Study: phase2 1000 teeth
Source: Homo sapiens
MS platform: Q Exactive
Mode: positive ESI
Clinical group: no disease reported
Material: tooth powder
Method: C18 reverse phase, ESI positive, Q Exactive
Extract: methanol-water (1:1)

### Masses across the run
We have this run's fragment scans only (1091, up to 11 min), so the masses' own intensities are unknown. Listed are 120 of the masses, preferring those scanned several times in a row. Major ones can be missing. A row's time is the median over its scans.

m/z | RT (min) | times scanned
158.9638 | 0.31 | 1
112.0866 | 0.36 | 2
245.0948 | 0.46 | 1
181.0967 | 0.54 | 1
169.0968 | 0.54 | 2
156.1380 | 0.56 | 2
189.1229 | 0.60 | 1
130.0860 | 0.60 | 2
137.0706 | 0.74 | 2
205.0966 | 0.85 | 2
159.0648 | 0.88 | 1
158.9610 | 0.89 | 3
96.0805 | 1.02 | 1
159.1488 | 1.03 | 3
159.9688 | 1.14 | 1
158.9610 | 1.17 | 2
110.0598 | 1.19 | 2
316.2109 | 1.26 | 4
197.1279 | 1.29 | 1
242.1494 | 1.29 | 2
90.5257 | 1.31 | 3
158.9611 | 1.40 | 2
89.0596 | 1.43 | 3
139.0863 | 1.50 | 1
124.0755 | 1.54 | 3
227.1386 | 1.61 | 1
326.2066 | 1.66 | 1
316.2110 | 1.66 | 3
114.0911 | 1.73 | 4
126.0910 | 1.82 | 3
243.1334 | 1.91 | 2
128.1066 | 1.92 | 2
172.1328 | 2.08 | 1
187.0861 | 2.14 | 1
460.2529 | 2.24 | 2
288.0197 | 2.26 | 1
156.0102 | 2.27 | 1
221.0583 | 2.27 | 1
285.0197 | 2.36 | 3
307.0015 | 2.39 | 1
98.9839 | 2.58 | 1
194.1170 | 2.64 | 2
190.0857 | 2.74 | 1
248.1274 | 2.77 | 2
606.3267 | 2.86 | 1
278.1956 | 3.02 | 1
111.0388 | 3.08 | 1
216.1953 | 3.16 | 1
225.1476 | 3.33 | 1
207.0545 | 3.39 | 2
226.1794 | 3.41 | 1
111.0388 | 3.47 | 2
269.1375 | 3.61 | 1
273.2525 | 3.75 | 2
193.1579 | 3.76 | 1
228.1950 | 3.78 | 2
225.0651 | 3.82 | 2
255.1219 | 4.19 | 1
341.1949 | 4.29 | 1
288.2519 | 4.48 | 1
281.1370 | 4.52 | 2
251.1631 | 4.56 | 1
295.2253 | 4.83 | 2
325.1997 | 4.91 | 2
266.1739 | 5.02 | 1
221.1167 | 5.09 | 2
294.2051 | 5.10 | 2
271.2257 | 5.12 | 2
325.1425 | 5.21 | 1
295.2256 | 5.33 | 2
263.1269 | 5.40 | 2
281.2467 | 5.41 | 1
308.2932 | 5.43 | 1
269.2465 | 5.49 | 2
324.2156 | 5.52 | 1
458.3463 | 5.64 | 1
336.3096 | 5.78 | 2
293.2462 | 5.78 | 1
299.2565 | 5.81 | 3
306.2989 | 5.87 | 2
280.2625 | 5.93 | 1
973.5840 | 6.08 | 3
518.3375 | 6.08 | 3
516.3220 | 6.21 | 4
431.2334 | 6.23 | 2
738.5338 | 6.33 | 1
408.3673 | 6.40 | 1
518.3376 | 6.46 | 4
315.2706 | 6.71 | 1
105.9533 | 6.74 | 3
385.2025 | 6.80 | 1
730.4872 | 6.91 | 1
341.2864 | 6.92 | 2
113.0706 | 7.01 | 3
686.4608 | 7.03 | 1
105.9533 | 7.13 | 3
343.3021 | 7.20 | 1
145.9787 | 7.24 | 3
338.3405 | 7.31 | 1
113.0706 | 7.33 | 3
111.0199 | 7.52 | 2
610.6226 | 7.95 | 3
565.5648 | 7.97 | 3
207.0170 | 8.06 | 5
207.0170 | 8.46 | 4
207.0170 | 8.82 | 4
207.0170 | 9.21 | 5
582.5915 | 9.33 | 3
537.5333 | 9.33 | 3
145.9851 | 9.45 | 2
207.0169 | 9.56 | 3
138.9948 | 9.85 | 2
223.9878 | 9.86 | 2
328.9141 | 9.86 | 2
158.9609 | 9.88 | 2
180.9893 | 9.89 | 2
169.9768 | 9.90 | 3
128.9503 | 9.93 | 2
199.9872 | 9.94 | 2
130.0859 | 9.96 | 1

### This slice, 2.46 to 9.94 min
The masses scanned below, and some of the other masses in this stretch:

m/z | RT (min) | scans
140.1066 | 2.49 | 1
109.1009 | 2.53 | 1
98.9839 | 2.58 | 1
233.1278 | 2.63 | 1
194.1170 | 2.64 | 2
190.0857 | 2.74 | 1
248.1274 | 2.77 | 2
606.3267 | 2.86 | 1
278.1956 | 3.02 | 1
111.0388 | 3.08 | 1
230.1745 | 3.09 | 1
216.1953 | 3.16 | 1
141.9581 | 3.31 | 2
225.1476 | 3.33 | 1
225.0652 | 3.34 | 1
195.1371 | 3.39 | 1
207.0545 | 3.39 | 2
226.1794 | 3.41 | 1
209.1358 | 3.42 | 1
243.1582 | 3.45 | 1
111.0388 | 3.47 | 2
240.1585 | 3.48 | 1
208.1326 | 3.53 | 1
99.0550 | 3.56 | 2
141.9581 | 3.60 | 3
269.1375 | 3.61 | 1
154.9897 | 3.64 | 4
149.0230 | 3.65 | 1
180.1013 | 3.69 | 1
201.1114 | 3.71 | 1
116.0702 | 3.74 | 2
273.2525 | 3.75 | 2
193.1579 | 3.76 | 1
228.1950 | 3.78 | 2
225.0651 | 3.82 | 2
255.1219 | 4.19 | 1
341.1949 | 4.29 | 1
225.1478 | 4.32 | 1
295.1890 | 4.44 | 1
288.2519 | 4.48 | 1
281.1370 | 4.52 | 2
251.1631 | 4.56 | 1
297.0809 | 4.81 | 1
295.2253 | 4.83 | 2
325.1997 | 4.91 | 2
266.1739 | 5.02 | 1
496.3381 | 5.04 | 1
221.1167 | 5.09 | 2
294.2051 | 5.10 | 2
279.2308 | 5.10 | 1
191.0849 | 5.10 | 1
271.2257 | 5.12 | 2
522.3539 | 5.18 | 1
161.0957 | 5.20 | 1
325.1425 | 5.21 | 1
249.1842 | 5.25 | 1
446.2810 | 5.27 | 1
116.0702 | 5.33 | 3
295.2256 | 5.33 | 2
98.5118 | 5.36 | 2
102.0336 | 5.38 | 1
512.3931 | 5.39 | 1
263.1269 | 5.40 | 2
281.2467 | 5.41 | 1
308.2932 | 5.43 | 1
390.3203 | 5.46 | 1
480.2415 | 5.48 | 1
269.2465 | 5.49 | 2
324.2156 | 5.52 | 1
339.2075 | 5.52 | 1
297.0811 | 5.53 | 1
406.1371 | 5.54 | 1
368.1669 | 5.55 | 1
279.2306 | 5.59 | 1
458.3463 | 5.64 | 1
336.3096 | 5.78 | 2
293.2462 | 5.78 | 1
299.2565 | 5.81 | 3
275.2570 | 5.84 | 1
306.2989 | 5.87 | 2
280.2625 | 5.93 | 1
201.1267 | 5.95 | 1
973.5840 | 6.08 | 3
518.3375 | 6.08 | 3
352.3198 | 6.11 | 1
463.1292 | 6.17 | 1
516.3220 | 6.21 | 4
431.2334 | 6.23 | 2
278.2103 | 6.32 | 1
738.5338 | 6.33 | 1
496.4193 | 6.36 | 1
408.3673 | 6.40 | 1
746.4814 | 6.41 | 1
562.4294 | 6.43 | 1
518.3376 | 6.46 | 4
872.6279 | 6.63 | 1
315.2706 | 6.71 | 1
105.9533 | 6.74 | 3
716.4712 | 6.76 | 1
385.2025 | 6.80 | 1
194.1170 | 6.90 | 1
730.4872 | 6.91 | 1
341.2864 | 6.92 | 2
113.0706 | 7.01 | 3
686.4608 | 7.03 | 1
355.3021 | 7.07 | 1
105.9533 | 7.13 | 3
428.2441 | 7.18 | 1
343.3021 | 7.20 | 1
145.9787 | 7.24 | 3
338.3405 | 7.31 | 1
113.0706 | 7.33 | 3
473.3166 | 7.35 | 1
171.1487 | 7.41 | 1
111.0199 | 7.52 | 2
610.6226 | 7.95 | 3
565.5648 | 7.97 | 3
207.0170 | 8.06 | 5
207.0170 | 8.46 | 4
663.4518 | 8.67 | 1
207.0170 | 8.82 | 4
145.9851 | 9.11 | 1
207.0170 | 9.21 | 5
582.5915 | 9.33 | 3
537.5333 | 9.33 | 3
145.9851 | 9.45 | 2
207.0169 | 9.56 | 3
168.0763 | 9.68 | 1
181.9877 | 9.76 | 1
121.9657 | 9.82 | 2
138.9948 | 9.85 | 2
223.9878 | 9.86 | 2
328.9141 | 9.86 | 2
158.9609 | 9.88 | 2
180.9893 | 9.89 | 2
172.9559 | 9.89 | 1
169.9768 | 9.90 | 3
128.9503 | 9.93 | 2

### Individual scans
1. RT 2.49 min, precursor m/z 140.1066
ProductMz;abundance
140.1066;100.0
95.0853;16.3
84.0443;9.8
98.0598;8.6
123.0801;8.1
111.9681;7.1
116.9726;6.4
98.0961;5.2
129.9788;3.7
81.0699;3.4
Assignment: Ion C8H14NO+, likely [M+H]+ of C8H13NO; structure open.
Peaks:
  140.1066 precursor
  123.0801 C8H11O+
  98.0961 C6H12N+
  98.0598 C5H8NO+
  95.0853 C7H11+
  84.0443 C4H6NO+
  81.0699 C6H9+
Candidates for C8H13NO [M+H]+, with the chance of each:
  3-butyl-1,2-dihydropyrrol-5-one, CCCCC1=CC(=O)NC1 (0.18)
  5-butyl-1,3-dihydropyrrol-2-one, CCCCC1=CCC(=O)N1 (0.10)
  4-butyl-1,2-dihydropyrrol-5-one, CCCCC1=CCNC1=O (0.08)
  none of these (0.64)

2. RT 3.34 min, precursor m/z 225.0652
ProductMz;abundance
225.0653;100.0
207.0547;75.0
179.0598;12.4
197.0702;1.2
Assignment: Likely phenazine-1-carboxylic acid, O=C(O)c1cccc2nc3ccccc3nc12 (C13H8N2O2, [M+H]+). Likely class: Diazanaphthalenes.
Peaks:
  225.0653 precursor
  207.0547 C13H7N2O+
  179.0598 C12H7N2+
Candidates for C13H8N2O2 [M+H]+, with the chance of each:
  phenazine-1-carboxylic acid, O=C(O)c1cccc2nc3ccccc3nc12 (0.90)
  none of these (0.10)

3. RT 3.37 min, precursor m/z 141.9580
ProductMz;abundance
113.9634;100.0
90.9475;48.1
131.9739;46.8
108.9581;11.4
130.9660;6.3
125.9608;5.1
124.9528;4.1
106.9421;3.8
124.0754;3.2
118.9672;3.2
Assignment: Reads as inorganic or metal-containing ion.

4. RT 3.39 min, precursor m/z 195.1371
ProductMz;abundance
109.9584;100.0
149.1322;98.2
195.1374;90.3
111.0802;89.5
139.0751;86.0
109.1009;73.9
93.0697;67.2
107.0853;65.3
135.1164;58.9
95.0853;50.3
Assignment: Ion C12H19O2+, likely [M+H]+ of C12H18O2; structure open.
Peaks:
  195.1374 precursor
  149.1322 C11H17+
  139.0751 C8H11O2+
  135.1164 C10H15+
  111.0802 C7H11O+
  109.1009 C8H13+
  107.0853 C8H11+
  95.0853 C7H11+
  93.0697 C7H9+

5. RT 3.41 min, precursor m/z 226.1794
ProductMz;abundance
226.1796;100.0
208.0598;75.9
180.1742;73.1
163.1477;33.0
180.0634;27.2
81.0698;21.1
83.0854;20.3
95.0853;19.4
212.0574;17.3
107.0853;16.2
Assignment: Ion formula C13H24NO2+; adduct and structure open.
Peaks:
  226.1796 precursor
  180.1742 C12H22N+
  163.1477 C12H19+
  107.0853 C8H11+
  95.0853 C7H11+
  83.0854 C6H11+
  81.0698 C6H9+
Candidates, with the chance of each:
  13-amino-13-oxotridecanoic acid, NC(=O)CCCCCCCCCCCC(=O)O as [M+H-H2O]+ (in silico) (0.09)
  azacyclotetradecane-2,14-dione, O=C1CCCCCCCCCCCC(=O)N1 as [M+H]+ (0.03)
  12-(methylamino)-12-oxododecanoic acid, CNC(=O)CCCCCCCCCCC(=O)O as [M+H-H2O]+ (0.03)
  none of these (0.85)

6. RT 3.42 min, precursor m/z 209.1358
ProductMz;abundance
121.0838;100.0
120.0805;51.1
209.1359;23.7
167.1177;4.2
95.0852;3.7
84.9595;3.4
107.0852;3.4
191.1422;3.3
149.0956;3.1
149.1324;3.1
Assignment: Ion formula C12H18NO2+; adduct and structure open. The selected precursor is its M+1 isotope peak.

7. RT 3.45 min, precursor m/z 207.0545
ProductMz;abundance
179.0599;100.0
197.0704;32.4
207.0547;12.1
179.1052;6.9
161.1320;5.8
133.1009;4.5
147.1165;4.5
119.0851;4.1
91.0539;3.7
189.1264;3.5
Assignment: Comes out with scan 2, and together they fit one molecule, C13H8N2O2, as [M+H]+ there and [M+H-H2O]+ here. So this ion is probably C13H7N2O+.
Peaks:
  207.0547 precursor
  179.0599 C12H7N2+
Candidates, with the chance of each:
  phenazine-1-carboxylic acid, O=C(O)c1cccc2nc3ccccc3nc12 as [M+H-H2O]+ (0.29)
  3-(diisocyanomethylidene)-2-methylideneinden-1-one, [C-]#[N+]C([N+]#[C-])=C1C(=C)C(=O)c2ccccc21 as [M+H]+ (0.03)
  none of these (0.68)

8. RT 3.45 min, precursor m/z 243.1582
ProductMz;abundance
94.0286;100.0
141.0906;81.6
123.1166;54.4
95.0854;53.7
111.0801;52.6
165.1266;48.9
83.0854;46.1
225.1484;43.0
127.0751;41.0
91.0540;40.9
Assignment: Mass differences fit H2O to 225.1484. Low-mass fragments fit 123.1166 C9H15+, 95.0854 C7H11+, 83.0854 C6H11+.

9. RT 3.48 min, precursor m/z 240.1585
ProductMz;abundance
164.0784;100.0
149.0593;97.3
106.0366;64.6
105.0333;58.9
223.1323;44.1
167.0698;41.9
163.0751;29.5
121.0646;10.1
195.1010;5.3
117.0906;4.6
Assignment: Ion formula C13H22NO3+; adduct and structure open. A better scan would help confirm this. Some main peaks are unassigned, so the spectrum may be mixed.

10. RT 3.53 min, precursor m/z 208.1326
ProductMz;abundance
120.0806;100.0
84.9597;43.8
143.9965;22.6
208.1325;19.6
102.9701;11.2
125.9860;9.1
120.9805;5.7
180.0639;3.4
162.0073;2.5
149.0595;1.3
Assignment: Tentative composition C12H18NO2+.
Peaks:
  208.1325 precursor
  120.0806 C8H10N+

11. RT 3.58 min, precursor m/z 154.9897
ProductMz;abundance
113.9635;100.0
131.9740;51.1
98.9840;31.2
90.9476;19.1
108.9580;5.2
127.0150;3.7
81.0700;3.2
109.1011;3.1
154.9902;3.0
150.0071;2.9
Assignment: Reads as inorganic or metal-containing ion.

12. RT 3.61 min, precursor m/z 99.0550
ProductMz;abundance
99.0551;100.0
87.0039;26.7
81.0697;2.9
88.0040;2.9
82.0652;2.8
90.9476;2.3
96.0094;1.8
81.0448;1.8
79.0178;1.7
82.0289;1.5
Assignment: Ion C4H7N2O+, likely [M+H]+ of C4H6N2O; structure open.

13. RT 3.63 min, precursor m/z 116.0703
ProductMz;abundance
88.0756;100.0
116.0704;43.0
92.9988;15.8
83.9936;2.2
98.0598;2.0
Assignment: Ion C5H10NO2+, likely [M+H]+ of C5H9NO2; structure open.
Peaks:
  116.0704 precursor
  88.0756 C4H10NO+

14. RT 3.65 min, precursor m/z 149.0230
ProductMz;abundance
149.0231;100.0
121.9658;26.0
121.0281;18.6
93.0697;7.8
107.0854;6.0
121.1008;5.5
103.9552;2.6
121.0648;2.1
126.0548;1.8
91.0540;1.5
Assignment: Ion formula C8H5O3+; adduct and structure open. A better scan would help confirm this.

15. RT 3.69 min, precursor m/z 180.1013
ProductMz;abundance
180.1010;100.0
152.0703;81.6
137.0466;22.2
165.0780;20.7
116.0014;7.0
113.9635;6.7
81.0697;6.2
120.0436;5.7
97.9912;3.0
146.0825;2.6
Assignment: [M+H]+ of C10H13NO2; best candidate, uncertain: ethyl 4-(methylamino)benzoate, CCOC(=O)c1ccc(NC)cc1. Likely class: Benzene and substituted derivatives.
Peaks:
  180.1010 precursor
  165.0780 C9H11NO2+•
  152.0703 C8H10NO2+
  137.0466 C7H7NO2+•
  120.0436 C7H6NO+
  81.0697 C6H9+
Candidates for C10H13NO2 [M+H]+, with the chance of each:
  ethyl 4-(methylamino)benzoate, CCOC(=O)c1ccc(NC)cc1 (0.52)
  none of these (0.48)

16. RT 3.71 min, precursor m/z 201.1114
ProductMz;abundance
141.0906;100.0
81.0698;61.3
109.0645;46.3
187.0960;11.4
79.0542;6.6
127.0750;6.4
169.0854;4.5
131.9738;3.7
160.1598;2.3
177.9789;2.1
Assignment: Ion C10H17O4+, likely [M+H]+ of C10H16O4; structure open.
Peaks:
  187.0960 C9H15O4+
  169.0854 C9H13O3+
  141.0906 C8H13O2+
  127.0750 C7H11O2+
  109.0645 C7H9O+
  81.0698 C6H9+
  79.0542 C6H7+
Candidates for C10H16O4 [M+H]+, with the chance of each:
  dimethyl cyclohexanedicarboxylate, COC(=O)C1CCC(C(=O)OC)CC1 (0.22)
  dimethyl 2-methyl-5-methylidenehexanedioate, C=C(CCC(C)C(=O)OC)C(=O)OC (0.06)
  none of these (0.72)

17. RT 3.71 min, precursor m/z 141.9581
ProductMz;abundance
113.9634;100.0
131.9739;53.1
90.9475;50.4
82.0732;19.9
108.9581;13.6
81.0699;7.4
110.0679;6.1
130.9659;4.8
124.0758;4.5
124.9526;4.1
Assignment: Reads as inorganic or metal-containing ion.

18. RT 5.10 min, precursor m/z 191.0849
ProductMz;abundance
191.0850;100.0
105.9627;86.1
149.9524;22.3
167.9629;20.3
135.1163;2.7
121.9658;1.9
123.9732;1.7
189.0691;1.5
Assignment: Reads as inorganic or metal-containing ion.

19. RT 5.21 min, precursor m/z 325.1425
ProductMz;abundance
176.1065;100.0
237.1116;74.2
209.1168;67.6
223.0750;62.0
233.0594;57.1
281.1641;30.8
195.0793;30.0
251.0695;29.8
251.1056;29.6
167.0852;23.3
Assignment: Ion C20H21O4+, likely [M+H]+ of C20H20O4; structure open. A better scan would help confirm this.
Peaks:
  251.1056 C17H15O2+
  251.0695 C16H11O3+
  237.1116 C13H17O4+
  223.0750 C15H11O2+
  209.1168 C12H17O3+
  195.0793 C14H11O+
  167.0852 C13H11+

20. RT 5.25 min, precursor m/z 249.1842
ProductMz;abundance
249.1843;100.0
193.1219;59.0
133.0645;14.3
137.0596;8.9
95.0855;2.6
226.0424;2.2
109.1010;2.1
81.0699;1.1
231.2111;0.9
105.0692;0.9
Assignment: [M+H]+ of C16H24O2; best candidate, uncertain: 3',5'-Bis(tert-butyl)-4'-hydroxyacetophenone, CC(=O)c1cc(C(C)(C)C)c(O)c(C(C)(C)C)c1.
Peaks:
  249.1843 precursor
  193.1219 C12H17O2+
  137.0596 C8H9O2+
  133.0645 C9H9O+
  95.0855 C7H11+
Candidates for C16H24O2 [M+H]+, with the chance of each:
  3',5'-Bis(tert-butyl)-4'-hydroxyacetophenone, CC(=O)c1cc(C(C)(C)C)c(O)c(C(C)(C)C)c1 (0.58)
  2,5-bis(3-methylbutyl)cyclohexa-2,5-diene-1,4-dione, CC(C)CCC1=CC(=O)C(CCC(C)C)=CC1=O (0.05)
  1-(3,5-dibutyl-4-hydroxyphenyl)ethanone, CCCCc1cc(C(C)=O)cc(CCCC)c1O (0.03)
  none of these (0.34)

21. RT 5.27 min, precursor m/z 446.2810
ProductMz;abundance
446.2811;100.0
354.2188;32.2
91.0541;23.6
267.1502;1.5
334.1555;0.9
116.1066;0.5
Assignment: [M]+ of C27H41ClNO2; best candidate, uncertain: Strepthonium A, CC(C)(C)CC(C)(C)c1ccc(OCCOCC[N+](C)(C)Cc2ccccc2)c(Cl)c1. Likely class: Benzene and substituted derivatives.
Peaks:
  446.2811 precursor
  354.2188 C20H33ClNO2+
  267.1502 C16H24ClO+
  91.0541 C7H7+
Candidates for C27H41ClNO2 [M]+, with the chance of each:
  Strepthonium A, CC(C)(C)CC(C)(C)c1ccc(OCCOCC[N+](C)(C)Cc2ccccc2)c(Cl)c1 (0.65)
  none of these (0.35)

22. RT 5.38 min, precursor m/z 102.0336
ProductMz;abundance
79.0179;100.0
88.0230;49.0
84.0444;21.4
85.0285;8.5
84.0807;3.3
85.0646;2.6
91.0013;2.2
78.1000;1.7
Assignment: No annotation.

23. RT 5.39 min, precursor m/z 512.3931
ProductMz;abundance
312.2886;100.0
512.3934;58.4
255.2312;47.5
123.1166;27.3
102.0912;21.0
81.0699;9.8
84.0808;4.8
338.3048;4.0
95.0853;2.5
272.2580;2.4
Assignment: Ion C29H54NO6+, likely [M+H]+ of C29H53NO6; structure open.
Peaks:
  512.3934 precursor
  338.3048 C21H40NO2+
  312.2886 C19H38NO2+
  255.2312 C16H31O2+
  123.1166 C9H15+
  102.0912 C5H12NO+
  84.0808 C5H10N+
  81.0699 C6H9+
Candidates for C29H53NO6 [M+H]+, with the chance of each:
  CCCCCCCCCCCCCC(=O)OCCN1C(C)(C)CC(OC(=O)CCC(=O)O)CC1(C)C (in silico) (0.17)
  none of these (0.83)

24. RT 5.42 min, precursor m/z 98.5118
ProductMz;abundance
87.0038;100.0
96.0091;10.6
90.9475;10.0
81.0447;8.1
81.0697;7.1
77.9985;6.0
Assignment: Not annotated.

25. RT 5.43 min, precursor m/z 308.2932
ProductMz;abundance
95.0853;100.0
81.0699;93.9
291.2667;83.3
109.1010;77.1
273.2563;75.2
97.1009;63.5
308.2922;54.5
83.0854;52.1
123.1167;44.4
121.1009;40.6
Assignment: A weak lead: FA 20:2 amide, C20H37NO, [M+H]+.
Peaks:
  308.2922 precursor
  291.2667 C20H35O+
  273.2563 C20H33+
  123.1167 C9H15+
  121.1009 C9H13+
  109.1010 C8H13+
  97.1009 C7H13+
  95.0853 C7H11+
  83.0854 C6H11+
  81.0699 C6H9+

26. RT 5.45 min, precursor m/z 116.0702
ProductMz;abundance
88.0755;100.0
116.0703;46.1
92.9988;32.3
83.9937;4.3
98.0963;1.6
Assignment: Ion C5H10NO2+, likely [M+H]+ of C5H9NO2; structure open.
Peaks:
  116.0703 precursor
  88.0755 C4H10NO+

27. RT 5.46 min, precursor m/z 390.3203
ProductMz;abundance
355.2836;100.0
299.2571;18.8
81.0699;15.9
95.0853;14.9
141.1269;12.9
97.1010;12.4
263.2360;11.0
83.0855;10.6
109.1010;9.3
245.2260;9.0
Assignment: Likely the lipid MG 18:1;O (C21H40O5, [M+NH4]+).
Peaks:
  355.2836 C21H39O4+
  299.2571 C18H35O3+
  263.2360 C18H31O+
  245.2260 C18H29+
  141.1269 C9H17O+
  109.1010 C8H13+
  97.1010 C7H13+
  95.0853 C7H11+
  83.0855 C6H11+
  81.0699 C6H9+

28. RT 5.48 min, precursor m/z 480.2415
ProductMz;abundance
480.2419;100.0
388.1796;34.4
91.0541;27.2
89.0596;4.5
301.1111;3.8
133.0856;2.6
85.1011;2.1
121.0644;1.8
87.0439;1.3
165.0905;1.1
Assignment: Formula candidates: C21H38NO11+, score 0.64. If C21H38NO11+: assigned ions: 388.1796 C14H30NO11+, 301.1111 C10H21O10+, 133.0856 C6H13O3+, 121.0644 C8H9O+, 91.0541 C7H7+, 89.0596 C4H9O2+, 85.1011 C6H13+.

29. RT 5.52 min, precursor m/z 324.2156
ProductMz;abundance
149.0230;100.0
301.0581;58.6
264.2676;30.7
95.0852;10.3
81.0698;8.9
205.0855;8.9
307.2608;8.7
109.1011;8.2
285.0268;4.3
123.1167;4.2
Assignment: Ion formula C18H30NO4+; adduct and structure open. Likely class: Benzene and substituted derivatives. A better scan would help confirm this.
Peaks:
  149.0230 C8H5O3+
  123.1167 C9H15+
  109.1011 C8H13+
  95.0852 C7H11+
  81.0698 C6H9+
Candidates for C18H26O4 [M+NH4]+, with the chance of each:
  Dipentyl phthalate, CCCCCOC(=O)c1ccccc1C(=O)OCCCCC (0.10)
  none of these (0.90)

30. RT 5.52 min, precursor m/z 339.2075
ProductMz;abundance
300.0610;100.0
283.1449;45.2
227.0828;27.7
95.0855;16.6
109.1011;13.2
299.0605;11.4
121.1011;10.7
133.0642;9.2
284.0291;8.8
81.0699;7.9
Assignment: Mass differences fit C4H8 to 283.1449. Low-mass fragments fit 121.1011 C9H13+, 109.1011 C8H13+, 95.0855 C7H11+, 81.0699 C6H9+.

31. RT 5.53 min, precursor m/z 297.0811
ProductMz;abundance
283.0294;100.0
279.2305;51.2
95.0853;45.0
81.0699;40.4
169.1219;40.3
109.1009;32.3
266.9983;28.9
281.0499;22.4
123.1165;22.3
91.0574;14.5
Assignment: Low-mass fragments fit 95.0853 C7H11+, 81.0699 C6H9+.

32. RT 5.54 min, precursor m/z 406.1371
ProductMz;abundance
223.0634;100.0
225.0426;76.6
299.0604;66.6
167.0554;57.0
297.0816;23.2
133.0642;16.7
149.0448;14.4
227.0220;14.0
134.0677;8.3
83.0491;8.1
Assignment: Reads as siloxane background ion.

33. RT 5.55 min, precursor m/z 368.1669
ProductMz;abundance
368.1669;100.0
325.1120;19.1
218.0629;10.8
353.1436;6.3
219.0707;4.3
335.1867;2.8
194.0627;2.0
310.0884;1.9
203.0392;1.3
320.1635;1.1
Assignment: Ion C22H26NO2S+, likely [M+H]+ of C22H25NO2S; structure open.
Peaks:
  368.1669 precursor
  353.1436 C21H23NO2S+•
  335.1867 C22H25NO2+•
  325.1120 C19H19NO2S+•
  320.1635 C21H22NO2+
  310.0884 C18H16NO2S+
  219.0707 C12H13NOS+•
  218.0629 C12H12NOS+
  194.0627 C10H12NOS+

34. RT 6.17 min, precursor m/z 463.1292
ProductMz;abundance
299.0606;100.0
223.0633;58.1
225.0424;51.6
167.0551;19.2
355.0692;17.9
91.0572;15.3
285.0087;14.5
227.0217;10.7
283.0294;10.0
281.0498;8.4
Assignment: Reads as siloxane background ion.

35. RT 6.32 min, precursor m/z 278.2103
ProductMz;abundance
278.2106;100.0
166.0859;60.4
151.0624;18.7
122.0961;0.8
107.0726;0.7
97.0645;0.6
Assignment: Best structure, with high confidence: 2-Ethylhexyl 4-(dimethylamino)benzoate, CCCCC(CC)COC(=O)c1ccc(N(C)C)cc1 (C17H27NO2, [M+H]+). Likely class: Benzene and substituted derivatives.
Peaks:
  278.2106 precursor
  166.0859 C9H12NO2+ (piece *OC(=O)c1ccc(N(C)C)cc1)
  151.0624 C8H9NO2+•
Candidates for C17H27NO2 [M+H]+, with the chance of each:
  2-Ethylhexyl 4-(dimethylamino)benzoate, CCCCC(CC)COC(=O)c1ccc(N(C)C)cc1 (0.93)
  none of these (0.07)

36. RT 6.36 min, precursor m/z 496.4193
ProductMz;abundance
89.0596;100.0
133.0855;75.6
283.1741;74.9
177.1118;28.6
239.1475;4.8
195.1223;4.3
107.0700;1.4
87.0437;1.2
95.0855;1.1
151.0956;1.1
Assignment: Ion C26H58NO7+, likely [M+NH4]+ of C26H54O7; structure open. Likely class: Organooxygen compounds.
Peaks:
  283.1741 C12H27O7+
  239.1475 C10H23O6+
  195.1223 C8H19O5+

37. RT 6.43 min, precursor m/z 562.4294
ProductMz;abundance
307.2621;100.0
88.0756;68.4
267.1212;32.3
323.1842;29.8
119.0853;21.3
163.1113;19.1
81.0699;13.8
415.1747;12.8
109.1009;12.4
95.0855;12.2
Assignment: Ion formula C30H60NO8+; adduct and structure open. Likely class: Fatty Acyls.
Peaks:
  307.2621 C20H35O2+
  267.1212 C14H19O5+
  163.1113 C11H15O+
  119.0853 C9H11+
  109.1009 C8H13+
  95.0855 C7H11+
  81.0699 C6H9+

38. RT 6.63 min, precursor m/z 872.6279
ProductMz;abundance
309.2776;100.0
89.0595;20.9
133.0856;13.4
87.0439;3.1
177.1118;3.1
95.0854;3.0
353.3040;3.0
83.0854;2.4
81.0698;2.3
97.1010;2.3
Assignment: Ion C44H90NO15+, likely [M+NH4]+ of C44H86O15; structure open.
Peaks:
  309.2776 C20H37O2+
  133.0856 C6H13O3+
  89.0595 C4H9O2+
Candidates for C44H86O15 [M+NH4]+, with the chance of each:
  CCCCCCCCC=CCCCCCCCC(=O)OCCOCCOCCOCCOCCOCCOCCOCCOCCOCCOCCOCCOCCO (in silico) (0.20)
  none of these (0.80)

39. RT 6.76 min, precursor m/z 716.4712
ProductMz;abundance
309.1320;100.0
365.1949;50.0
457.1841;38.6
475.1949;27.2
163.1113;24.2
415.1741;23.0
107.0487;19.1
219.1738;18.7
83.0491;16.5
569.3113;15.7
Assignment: Ion C41H66NO9+, likely [M+NH4]+ of C41H62O9; structure open.
Peaks:
  475.1949 C25H31O9+
  415.1741 C23H27O7+
  365.1949 C20H29O6+
  309.1320 C16H21O6+
  219.1738 C15H23O+
  163.1113 C11H15O+
  107.0487 C7H7O+
  83.0491 C5H7O+
Candidates for C41H62O9 [M+NH4]+, with the chance of each:
  CC(=O)OCC(CO)(COC(=O)CCc1cc(C(C)(C)C)c(O)c(C(C)(C)C)c1)COC(=O)CCc1cc(C(C)(C)C)c(O)c(C(C)(C)C)c1 (in silico) (0.18)
  none of these (0.82)

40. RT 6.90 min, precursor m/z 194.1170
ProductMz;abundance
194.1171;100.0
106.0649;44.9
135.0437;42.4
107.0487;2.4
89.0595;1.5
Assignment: Ion C11H16NO2+, likely [M+H]+ of C11H15NO2; structure open.
Peaks:
  194.1171 precursor
  135.0437 C8H7O2+
  107.0487 C7H7O+
  106.0649 C7H8N+
Candidates, with the chance of each:
  2-phenyl-2-(propylamino)acetic acid, CCCNC(C(=O)O)c1ccccc1 as [M+H]+ (0.31)
  isoproterenol, CC(C)NCC(O)c1ccc(O)c(O)c1 as [M+H-H2O]+ (0.07)
  none of these (0.62)

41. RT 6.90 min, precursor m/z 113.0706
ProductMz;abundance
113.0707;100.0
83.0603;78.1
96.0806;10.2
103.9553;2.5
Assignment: Ion formula C5H9N2O+; adduct and structure open.
Peaks:
  113.0707 precursor
  83.0603 C4H7N2+
Candidates for C5H8N2O [M+H]+, with the chance of each:
  2H-pyrimidin-1-ylmethanol, OCN1C=CC=NC1 (0.12)
  N#CCCN1COC1 (in silico) (0.03)
  none of these (0.85)

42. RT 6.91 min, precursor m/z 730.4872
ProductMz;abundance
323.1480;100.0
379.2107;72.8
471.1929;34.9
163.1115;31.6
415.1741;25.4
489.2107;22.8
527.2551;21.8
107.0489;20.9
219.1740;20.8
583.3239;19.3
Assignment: Ion C42H68NO9+, likely [M+NH4]+ of C42H64O9; structure open. Likely class: Benzene and substituted derivatives.
Peaks:
  489.2107 C26H33O9+
  415.1741 C23H27O7+
  379.2107 C21H31O6+
  323.1480 C17H23O6+
  219.1740 C15H23O+
  163.1115 C11H15O+
  107.0489 C7H7O+
Candidates for C42H64O9 [M+NH4]+, with the chance of each:
  CCC(=O)OCC(CO)(COC(=O)CCc1cc(C(C)(C)C)c(O)c(C(C)(C)C)c1)COC(=O)CCc1cc(C(C)(C)C)c(O)c(C(C)(C)C)c1 (in silico) (0.12)
  CC(C)(C)c1cc(CCC(=O)OCC(CO)(COCC2CO2)COC(=O)CCc2cc(C(C)(C)C)c(O)c(C(C)(C)C)c2)cc(C(C)(C)C)c1O (in silico) (0.08)
  none of these (0.80)

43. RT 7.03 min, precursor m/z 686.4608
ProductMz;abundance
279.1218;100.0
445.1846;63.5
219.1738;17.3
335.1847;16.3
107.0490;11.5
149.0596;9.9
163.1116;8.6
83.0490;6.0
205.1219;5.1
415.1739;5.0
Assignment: Ion C40H64NO8+, likely [M+NH4]+ of C40H60O8; structure open. Likely class: Benzene and substituted derivatives.
Peaks:
  445.1846 C24H29O8+
  415.1739 C23H27O7+
  335.1847 C19H27O5+
  279.1218 C15H19O5+
  219.1738 C15H23O+
  205.1219 C13H17O2+
  163.1116 C11H15O+
  149.0596 C9H9O2+
  107.0490 C7H7O+
  83.0490 C5H7O+
Candidates for C40H60O8 [M+NH4]+, with the chance of each:
  CC(C)(C)c1cc(CCC(=O)OCC2(COC(=O)CCc3cc(C(C)(C)C)c(O)c(C(C)(C)C)c3)COCOC2)cc(C(C)(C)C)c1O (in silico) (0.19)
  CC(COC=O)(COC(=O)CCc1cc(C(C)(C)C)c(O)c(C(C)(C)C)c1)COC(=O)CCc1cc(C(C)(C)C)c(O)c(C(C)(C)C)c1 (0.05)
  none of these (0.76)

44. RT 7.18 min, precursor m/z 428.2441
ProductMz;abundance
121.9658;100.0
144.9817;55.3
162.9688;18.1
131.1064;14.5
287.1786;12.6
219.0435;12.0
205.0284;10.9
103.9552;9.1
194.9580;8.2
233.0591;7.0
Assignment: Formula candidates: C22H38NO5S+, score 0.17.

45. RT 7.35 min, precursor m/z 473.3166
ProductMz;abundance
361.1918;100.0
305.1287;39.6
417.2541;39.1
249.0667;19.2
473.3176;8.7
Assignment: Ion C29H46O3P+, likely [M+H]+ of C29H45O3P; structure open. Likely class: Benzene and substituted derivatives.
Peaks:
  473.3176 precursor
  417.2541 C25H38O3P+
  361.1918 C21H30O3P+
  305.1287 C17H22O3P+
  249.0667 C13H14O3P+
Candidates for C29H45O3P [M+H]+, with the chance of each:
  CC(C)(C)c1ccc(OP(C)(=O)Oc2ccc(C(C)(C)C)cc2C(C)(C)C)c(C(C)(C)C)c1 (0.25)
  bis(2,4-ditert-butylphenyl) methyl phosphite, COP(Oc1ccc(C(C)(C)C)cc1C(C)(C)C)Oc1ccc(C(C)(C)C)cc1C(C)(C)C (0.14)
  Cc1cc(C(C)(C)C)c(OP(O)Oc2ccc(C(C)(C)C)cc2C(C)(C)C)c(C(C)(C)C)c1 (0.11)
  none of these (0.50)

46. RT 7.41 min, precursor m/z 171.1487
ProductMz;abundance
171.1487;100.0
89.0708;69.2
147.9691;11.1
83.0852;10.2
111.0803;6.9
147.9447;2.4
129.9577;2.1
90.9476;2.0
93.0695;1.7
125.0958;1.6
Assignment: Ion C9H19N2O+, likely [M+H]+ of C9H18N2O; structure open.
Peaks:
  171.1487 precursor
  111.0803 C7H11O+
  89.0708 C3H9N2O+
  83.0852 C6H11+

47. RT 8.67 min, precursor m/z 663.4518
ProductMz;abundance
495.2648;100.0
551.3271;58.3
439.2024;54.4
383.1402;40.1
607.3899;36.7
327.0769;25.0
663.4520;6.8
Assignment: Level 2: Tris(2,4-di-tert-butylphenyl)phosphate | C42H63O4P | [M+H]+ | CC(C)(C)c1ccc(OP(=O)(Oc2ccc(C(C)(C)C)cc2C(C)(C)C)Oc2ccc(C(C)(C)C)cc2C(C)(C)C)c(C(C)(C)C)c1. Belongs to Organic acids and derivatives > Organic phosphoric acids and derivatives.
Peaks:
  663.4520 precursor
  607.3899 C38H56O4P+
  551.3271 C34H48O4P+
  495.2648 C30H40O4P+
  439.2024 C26H32O4P+
  383.1402 C22H24O4P+

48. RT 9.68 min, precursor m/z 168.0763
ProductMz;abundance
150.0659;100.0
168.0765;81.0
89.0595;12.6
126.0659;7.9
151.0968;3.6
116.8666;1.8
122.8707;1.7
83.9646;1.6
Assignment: Ion formula C7H10N3O2+; adduct and structure open.
Peaks:
  168.0765 precursor
  150.0659 C7H8N3O+
  126.0659 C5H8N3O+

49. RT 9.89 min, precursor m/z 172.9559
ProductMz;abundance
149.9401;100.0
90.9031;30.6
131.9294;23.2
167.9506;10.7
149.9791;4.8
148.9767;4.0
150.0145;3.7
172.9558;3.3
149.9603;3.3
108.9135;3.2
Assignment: Reads as inorganic or metal-containing ion.

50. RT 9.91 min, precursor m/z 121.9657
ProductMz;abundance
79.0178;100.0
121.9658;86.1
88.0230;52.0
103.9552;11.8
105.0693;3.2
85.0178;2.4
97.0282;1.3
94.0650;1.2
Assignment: Mass differences fit H2O to 103.9552.

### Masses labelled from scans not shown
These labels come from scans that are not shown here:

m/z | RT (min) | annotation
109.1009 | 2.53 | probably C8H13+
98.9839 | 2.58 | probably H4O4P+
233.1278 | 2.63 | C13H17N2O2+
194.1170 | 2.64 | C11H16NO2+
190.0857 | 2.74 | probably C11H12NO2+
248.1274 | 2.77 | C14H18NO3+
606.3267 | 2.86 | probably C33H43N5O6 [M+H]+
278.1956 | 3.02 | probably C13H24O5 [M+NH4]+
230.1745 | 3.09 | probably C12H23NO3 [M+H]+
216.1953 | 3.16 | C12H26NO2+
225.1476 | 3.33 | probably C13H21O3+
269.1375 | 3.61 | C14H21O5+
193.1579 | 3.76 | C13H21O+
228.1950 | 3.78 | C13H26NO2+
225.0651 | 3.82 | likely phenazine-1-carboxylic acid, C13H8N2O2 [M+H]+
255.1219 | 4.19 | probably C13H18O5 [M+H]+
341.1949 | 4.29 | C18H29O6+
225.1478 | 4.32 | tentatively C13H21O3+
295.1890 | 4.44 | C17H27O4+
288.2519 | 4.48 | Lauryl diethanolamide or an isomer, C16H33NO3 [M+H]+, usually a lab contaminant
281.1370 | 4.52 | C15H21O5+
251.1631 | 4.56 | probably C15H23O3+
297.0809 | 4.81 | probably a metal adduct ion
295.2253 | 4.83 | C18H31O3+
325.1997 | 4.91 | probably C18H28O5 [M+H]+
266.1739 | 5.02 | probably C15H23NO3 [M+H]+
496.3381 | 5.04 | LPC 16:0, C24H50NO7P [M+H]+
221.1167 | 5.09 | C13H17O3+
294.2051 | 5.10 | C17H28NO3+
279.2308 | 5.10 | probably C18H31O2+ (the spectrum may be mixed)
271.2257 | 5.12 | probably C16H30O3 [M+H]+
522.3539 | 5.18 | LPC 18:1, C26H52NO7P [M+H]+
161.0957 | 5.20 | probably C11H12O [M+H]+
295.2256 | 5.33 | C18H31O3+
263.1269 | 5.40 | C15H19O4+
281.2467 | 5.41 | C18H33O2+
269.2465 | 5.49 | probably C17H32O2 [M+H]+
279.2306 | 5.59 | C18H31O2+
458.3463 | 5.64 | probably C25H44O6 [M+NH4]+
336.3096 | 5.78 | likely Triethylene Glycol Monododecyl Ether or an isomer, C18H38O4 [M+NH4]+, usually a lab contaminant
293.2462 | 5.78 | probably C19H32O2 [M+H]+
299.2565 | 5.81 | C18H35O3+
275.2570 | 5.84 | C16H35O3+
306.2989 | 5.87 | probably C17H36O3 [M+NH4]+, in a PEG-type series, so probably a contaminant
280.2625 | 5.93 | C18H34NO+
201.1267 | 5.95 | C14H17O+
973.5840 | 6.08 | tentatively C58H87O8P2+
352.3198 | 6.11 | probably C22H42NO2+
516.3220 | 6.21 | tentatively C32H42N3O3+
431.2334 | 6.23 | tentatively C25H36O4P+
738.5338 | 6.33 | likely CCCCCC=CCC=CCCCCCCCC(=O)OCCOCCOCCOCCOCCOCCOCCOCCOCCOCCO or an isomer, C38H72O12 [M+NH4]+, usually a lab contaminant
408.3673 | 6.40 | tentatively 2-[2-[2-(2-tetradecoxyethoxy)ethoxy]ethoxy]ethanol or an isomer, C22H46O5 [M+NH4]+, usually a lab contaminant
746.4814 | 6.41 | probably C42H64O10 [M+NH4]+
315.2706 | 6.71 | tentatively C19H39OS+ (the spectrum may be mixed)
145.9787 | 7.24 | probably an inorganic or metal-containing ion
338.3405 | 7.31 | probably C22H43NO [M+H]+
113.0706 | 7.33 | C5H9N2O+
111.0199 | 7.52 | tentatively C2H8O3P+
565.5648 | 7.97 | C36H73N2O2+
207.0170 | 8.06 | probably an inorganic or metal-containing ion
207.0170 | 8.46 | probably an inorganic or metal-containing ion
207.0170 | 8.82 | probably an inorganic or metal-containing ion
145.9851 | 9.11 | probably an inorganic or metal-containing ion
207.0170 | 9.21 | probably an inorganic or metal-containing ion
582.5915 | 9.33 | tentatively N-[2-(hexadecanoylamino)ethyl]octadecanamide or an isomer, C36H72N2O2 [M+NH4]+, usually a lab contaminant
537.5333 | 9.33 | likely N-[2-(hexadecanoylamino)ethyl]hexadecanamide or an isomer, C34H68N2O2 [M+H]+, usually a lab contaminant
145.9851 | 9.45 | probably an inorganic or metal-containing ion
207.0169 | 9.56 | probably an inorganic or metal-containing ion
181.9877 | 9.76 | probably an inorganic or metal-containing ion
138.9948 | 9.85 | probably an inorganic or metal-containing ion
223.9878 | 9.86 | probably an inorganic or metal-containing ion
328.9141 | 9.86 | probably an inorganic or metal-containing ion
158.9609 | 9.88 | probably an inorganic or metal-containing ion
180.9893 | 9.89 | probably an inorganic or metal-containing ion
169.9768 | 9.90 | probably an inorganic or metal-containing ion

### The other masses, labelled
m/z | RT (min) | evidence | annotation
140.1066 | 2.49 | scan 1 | probably C8H13NO [M+H]+
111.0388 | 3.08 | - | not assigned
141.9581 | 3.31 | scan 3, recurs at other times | probably an inorganic or metal-containing ion (perhaps background, or a peak's tail)
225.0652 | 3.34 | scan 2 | likely phenazine-1-carboxylic acid, C13H8N2O2 [M+H]+
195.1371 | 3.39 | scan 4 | probably C12H18O2 [M+H]+
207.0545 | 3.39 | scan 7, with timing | probably [M+H-H2O]+ of the molecule that gives 225.0652 (likely phenazine-1-carboxylic acid)
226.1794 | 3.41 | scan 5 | C13H24NO2+
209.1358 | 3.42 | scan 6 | perhaps an isotope peak of C12H18NO2+
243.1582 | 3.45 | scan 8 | not assigned
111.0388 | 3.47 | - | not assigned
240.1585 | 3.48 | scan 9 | probably C13H22NO3+ (the spectrum may be mixed)
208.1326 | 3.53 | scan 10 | tentatively C12H18NO2+
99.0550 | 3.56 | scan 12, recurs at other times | probably C4H6N2O [M+H]+ (perhaps background, or a peak's tail)
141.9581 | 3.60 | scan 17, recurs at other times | probably an inorganic or metal-containing ion (perhaps background, or a peak's tail)
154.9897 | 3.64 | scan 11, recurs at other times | probably an inorganic or metal-containing ion (perhaps background, or a peak's tail)
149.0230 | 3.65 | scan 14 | probably C8H5O3+
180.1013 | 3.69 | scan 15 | tentatively ethyl 4-(methylamino)benzoate, C10H13NO2 [M+H]+
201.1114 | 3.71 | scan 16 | probably C10H16O4 [M+H]+
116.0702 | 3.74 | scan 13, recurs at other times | probably C5H9NO2 [M+H]+ (perhaps background, or a peak's tail)
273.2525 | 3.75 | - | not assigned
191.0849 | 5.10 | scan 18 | probably an inorganic or metal-containing ion
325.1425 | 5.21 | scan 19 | probably C20H20O4 [M+H]+
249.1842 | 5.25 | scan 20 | tentatively 3',5'-Bis(tert-butyl)-4'-hydroxyacetophenone, C16H24O2 [M+H]+, usually a lab contaminant
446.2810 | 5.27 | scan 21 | tentatively Strepthonium A, C27H41ClNO2 [M]+
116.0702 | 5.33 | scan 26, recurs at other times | probably C5H9NO2 [M+H]+ (perhaps background, or a peak's tail)
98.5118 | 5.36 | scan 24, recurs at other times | not assigned (perhaps background, or a peak's tail)
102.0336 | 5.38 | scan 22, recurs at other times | not assigned (perhaps background, or a peak's tail)
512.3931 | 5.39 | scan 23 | probably C29H53NO6 [M+H]+
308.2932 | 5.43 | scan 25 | tentatively FA 20:2 amide, C20H37NO [M+H]+
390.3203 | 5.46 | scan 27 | likely MG 18:1;O, C21H40O5 [M+NH4]+
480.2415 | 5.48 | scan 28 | not assigned
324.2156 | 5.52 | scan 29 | probably C18H30NO4+
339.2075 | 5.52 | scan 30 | not assigned
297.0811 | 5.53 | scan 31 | not assigned
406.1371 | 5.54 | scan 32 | probably a siloxane background ion
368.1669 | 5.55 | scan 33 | probably C22H25NO2S [M+H]+
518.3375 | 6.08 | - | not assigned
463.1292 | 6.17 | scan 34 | probably a siloxane background ion
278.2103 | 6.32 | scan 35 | 2-Ethylhexyl 4-(dimethylamino)benzoate, C17H27NO2 [M+H]+
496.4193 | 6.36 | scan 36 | probably C26H54O7 [M+NH4]+
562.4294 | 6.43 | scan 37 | C30H60NO8+
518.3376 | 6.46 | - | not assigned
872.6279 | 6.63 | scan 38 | probably C44H86O15 [M+NH4]+
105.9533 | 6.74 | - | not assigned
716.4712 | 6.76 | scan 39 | probably C41H62O9 [M+NH4]+
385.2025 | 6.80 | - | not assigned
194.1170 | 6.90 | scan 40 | probably C11H15NO2 [M+H]+
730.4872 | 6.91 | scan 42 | probably C42H64O9 [M+NH4]+
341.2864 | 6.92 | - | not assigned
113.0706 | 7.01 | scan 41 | C5H9N2O+
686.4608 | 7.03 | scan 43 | probably C40H60O8 [M+NH4]+
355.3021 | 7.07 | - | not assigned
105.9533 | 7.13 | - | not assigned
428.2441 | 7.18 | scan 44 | not assigned
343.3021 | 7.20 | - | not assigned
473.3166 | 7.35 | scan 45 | probably C29H45O3P [M+H]+
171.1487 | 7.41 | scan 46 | probably C9H18N2O [M+H]+
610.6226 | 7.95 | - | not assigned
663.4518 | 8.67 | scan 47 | putatively Tris(2,4-di-tert-butylphenyl)phosphate, C42H63O4P [M+H]+, usually a lab contaminant
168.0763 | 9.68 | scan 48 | C7H10N3O2+
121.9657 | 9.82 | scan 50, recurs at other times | not assigned (perhaps background, or a peak's tail)
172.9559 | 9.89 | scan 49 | probably an inorganic or metal-containing ion
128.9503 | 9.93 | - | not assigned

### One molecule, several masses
- At 3.34 min, 2 masses probably come from one molecule, likely phenazine-1-carboxylic acid (C13H8N2O2): 225.0652 [M+H]+ and 207.0545 [M+H-H2O]+.